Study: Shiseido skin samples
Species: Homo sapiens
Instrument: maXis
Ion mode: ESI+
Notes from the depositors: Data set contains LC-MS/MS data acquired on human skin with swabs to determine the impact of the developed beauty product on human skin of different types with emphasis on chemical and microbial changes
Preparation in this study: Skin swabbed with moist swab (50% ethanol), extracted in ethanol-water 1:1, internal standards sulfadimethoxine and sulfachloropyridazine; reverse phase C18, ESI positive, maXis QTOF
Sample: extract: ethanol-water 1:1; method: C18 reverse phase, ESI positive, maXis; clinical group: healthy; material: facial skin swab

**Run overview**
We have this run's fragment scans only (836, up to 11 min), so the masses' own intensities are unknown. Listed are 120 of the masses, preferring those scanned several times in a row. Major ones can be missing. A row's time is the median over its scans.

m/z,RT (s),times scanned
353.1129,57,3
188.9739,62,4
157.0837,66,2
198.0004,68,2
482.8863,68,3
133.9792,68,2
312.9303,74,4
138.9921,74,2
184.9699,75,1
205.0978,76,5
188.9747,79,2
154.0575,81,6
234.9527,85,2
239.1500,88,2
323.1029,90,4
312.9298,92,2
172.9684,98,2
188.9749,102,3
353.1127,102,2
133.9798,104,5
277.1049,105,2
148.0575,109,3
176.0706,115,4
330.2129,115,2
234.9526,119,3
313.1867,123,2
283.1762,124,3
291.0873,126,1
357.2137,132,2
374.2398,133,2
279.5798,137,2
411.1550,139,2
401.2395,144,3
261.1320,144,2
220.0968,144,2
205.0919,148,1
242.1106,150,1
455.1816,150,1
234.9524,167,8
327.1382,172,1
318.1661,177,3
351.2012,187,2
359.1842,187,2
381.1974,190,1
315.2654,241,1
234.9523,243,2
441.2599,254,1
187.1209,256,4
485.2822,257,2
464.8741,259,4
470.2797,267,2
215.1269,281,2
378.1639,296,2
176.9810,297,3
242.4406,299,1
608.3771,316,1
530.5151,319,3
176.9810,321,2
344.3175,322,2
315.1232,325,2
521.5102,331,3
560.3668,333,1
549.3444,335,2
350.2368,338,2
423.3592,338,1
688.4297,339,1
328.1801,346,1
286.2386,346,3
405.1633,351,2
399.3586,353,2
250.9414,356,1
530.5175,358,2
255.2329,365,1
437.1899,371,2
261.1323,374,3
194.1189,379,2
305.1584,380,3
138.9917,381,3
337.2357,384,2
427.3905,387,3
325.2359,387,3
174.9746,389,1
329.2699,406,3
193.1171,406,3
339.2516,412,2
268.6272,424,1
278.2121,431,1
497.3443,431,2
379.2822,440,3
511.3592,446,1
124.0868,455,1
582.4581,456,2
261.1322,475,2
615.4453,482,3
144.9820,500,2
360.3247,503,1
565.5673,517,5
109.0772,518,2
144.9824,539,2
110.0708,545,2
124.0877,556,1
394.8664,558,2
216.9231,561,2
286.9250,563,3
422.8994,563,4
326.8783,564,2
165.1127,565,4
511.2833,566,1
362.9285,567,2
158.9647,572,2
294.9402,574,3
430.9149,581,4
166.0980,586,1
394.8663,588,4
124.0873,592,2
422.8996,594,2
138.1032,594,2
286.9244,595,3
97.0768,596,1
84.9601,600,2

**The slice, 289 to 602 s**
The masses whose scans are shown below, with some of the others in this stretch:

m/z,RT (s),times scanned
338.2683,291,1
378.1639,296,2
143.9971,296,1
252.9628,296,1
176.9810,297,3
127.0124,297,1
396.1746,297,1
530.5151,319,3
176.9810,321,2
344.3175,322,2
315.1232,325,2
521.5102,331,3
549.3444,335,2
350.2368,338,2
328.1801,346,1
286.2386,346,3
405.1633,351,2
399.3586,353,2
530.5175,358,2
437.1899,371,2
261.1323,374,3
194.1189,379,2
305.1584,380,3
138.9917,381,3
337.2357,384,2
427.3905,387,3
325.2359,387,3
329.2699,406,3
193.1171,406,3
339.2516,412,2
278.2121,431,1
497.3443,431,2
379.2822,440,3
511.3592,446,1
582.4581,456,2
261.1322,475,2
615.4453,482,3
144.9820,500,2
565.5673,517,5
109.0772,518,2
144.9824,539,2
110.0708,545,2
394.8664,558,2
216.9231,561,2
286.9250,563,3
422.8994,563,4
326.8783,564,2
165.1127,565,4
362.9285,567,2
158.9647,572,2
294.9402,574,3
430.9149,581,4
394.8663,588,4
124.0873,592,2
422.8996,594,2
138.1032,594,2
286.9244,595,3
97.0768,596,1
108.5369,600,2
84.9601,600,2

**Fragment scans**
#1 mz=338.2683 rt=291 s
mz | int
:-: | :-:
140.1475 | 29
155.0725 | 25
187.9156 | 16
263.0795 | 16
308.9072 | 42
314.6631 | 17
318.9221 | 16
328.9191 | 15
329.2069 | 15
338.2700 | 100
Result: Best ion formula, uncertain: C18H37NNaO3+. Another ion of the same compound would help confirm this. Much of the strong signal is not assigned to this ion.

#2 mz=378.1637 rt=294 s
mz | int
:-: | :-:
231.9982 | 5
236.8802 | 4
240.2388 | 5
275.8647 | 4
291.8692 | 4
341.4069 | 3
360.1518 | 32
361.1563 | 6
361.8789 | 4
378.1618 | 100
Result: Tentatively Reduced haloperidol, OC(CCCN1CCC(O)(c2ccc(Cl)cc2)CC1)c1ccc(F)cc1 (C21H25ClFNO2, [M+H]+).

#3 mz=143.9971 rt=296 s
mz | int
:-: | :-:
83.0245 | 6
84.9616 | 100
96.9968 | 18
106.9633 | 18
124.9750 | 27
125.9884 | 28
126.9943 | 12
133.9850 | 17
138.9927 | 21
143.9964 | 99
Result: Reads as inorganic or metal-containing ion.

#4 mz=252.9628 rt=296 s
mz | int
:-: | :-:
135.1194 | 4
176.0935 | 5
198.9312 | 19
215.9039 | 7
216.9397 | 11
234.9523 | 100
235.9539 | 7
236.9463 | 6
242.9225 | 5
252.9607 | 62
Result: Reads as inorganic or metal-containing ion.

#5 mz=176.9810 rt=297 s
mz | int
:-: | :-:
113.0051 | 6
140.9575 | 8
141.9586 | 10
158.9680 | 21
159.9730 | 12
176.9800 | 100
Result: Reads as inorganic or metal-containing ion. A better scan would help confirm this.

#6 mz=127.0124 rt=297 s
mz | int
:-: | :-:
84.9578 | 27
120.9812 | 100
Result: Reads as inorganic or metal-containing ion. A better scan would help confirm this.

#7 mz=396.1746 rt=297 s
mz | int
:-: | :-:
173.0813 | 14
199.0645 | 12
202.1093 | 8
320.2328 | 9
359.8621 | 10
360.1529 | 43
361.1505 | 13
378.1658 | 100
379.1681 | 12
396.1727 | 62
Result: Best ion formula, uncertain: C21H28ClFNO3+. Another ion of the same compound would help confirm this.
Fragment ions:
- 396.1727: C21H28ClFNO3+ precursor
- 378.1658: C21H26ClFNO2+
- 360.1529: C21H24ClFNO+

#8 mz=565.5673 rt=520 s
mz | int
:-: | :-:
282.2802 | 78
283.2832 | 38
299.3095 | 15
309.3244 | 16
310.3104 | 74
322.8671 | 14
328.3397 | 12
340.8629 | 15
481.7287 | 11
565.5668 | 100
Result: [M+H]+ of C36H72N2O2; a weak lead is N-[2-(hexadecanoylamino)ethyl]octadecanamide, CCCCCCCCCCCCCCCCCC(=O)NCCNC(=O)CCCCCCCCCCCCCCC or something close to it. A better scan would help confirm this.
Fragment ions:
- 565.5668: C36H73N2O2+ precursor
- 310.3104: C20H40NO+
- 309.3244: C20H41N2+
- 299.3095: C18H39N2O+
- 282.2802: C18H36NO+

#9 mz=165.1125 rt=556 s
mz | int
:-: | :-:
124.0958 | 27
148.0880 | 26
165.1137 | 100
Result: Best ion formula, uncertain: C8H13N4+. A better scan would help confirm this.

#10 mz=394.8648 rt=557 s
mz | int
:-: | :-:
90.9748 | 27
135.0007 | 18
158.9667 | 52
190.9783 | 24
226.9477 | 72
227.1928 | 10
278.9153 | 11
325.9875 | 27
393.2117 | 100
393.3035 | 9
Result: Reads as inorganic or metal-containing ion.

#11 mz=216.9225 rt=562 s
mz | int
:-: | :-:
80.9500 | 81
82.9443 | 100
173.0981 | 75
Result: Probably not a sample metabolite as such: salt cluster ion, C2O2ClF3Na3+. A better scan would help confirm this.

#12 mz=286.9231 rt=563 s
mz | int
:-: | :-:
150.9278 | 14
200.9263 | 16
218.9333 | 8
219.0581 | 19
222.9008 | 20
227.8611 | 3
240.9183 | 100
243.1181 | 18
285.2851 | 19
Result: Reads as inorganic or metal-containing ion. A better scan would help confirm this.

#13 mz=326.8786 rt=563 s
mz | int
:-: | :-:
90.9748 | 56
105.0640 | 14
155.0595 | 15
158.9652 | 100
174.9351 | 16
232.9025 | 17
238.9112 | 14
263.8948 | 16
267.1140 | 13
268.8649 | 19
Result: Reads as inorganic or metal-containing ion. A better scan would help confirm this.

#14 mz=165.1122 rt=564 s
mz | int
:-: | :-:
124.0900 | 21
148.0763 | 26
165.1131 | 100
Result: Best ion formula, uncertain: C8H13N4+. A better scan would help confirm this.

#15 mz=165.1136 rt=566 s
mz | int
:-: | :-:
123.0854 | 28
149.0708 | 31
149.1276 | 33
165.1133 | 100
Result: The ion is C8H13N4+. A better scan would help confirm this.

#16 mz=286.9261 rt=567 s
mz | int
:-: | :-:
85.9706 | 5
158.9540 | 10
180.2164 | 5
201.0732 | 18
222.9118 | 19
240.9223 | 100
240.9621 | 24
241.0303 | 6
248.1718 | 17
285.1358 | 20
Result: Reads as inorganic or metal-containing ion. A better scan would help confirm this.

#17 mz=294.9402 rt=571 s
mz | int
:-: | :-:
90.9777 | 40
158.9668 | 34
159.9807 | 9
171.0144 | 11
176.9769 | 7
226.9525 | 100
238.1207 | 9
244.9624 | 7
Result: Reads as salt cluster ion.

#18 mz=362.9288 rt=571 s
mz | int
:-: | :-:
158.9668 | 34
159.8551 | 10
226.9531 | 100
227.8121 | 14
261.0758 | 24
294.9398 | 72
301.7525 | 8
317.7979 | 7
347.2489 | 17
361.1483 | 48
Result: Reads as salt cluster ion. A better scan would help confirm this.

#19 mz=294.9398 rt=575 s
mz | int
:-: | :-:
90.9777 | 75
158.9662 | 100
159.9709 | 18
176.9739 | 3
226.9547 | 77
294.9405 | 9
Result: Reads as salt cluster ion.

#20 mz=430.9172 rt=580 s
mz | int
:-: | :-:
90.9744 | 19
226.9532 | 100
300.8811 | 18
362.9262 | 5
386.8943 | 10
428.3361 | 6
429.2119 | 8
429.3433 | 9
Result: Reads as salt cluster ion.

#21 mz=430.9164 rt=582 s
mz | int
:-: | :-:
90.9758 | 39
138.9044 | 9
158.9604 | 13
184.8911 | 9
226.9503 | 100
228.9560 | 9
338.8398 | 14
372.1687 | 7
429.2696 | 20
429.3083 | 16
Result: Reads as salt cluster ion.

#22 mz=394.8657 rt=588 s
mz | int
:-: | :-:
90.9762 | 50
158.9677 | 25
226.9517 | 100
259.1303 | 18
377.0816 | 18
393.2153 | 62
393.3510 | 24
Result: Reads as inorganic or metal-containing ion.

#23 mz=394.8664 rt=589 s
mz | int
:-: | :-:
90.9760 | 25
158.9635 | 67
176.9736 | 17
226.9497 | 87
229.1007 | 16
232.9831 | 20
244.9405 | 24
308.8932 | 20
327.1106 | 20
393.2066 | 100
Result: Reads as inorganic or metal-containing ion.

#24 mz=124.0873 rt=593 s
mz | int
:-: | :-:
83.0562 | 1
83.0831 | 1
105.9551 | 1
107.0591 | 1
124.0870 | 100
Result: Ion C6H10N3+, likely [M+H]+ of C6H9N3; structure open.

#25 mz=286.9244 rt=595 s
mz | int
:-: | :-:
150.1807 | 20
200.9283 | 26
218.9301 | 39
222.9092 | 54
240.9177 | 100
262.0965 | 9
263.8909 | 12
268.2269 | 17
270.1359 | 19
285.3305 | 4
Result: Reads as inorganic or metal-containing ion.

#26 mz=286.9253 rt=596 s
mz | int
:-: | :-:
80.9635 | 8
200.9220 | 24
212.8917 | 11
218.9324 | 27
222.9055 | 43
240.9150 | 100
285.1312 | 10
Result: Reads as inorganic or metal-containing ion.

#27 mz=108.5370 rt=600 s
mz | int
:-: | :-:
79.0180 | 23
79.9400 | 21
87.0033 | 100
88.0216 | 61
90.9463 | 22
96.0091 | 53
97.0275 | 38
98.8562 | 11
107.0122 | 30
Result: Reads as inorganic or metal-containing ion. A better scan would help confirm this.

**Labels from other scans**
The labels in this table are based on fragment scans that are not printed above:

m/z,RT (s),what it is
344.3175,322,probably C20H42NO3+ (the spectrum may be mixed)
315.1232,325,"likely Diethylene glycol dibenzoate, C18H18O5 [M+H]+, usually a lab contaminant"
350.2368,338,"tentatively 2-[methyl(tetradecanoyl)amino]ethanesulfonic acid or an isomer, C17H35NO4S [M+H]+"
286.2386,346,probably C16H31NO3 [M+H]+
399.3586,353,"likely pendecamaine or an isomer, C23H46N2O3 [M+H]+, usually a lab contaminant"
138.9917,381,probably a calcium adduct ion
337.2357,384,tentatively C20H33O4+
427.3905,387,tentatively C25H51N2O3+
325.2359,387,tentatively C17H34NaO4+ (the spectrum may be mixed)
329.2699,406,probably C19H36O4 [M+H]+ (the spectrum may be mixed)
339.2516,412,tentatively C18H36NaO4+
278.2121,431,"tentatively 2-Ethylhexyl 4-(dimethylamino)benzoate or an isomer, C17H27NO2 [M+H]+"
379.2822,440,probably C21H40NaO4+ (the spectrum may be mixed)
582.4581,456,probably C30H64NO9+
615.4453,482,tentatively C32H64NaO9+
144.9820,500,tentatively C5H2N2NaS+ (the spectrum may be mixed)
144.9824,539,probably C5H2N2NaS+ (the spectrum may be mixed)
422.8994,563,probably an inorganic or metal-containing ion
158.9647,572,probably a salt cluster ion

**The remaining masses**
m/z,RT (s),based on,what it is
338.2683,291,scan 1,tentatively C18H37NNaO3+ (the spectrum may be mixed)
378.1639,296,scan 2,"tentatively Reduced haloperidol, C21H25ClFNO2 [M+H]+"
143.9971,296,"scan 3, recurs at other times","probably an inorganic or metal-containing ion (perhaps background, or a peak's tail)"
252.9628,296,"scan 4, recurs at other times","probably an inorganic or metal-containing ion (perhaps background, or a peak's tail)"
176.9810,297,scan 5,probably an inorganic or metal-containing ion
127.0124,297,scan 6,probably an inorganic or metal-containing ion
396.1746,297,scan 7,tentatively C21H28ClFNO3+
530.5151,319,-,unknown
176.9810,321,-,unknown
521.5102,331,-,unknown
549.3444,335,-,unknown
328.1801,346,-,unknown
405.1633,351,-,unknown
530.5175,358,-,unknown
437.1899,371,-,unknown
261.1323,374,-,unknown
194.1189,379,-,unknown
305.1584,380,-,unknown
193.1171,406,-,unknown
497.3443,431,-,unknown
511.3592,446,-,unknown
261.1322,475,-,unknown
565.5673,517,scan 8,"tentatively N-[2-(hexadecanoylamino)ethyl]octadecanamide or an isomer, C36H72N2O2 [M+H]+, usually a lab contaminant"
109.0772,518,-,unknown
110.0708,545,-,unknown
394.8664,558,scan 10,probably an inorganic or metal-containing ion
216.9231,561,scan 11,probably a salt cluster ion
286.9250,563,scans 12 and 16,probably an inorganic or metal-containing ion
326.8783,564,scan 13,probably an inorganic or metal-containing ion
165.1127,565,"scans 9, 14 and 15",tentatively C8H13N4+
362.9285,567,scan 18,probably a salt cluster ion
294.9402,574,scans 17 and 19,probably a salt cluster ion
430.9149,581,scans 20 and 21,probably a salt cluster ion
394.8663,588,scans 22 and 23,probably an inorganic or metal-containing ion
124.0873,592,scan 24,probably C6H9N3 [M+H]+
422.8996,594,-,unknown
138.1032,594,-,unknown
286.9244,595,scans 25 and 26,probably an inorganic or metal-containing ion
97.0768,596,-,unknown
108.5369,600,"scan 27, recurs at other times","probably an inorganic or metal-containing ion (perhaps background, or a peak's tail)"
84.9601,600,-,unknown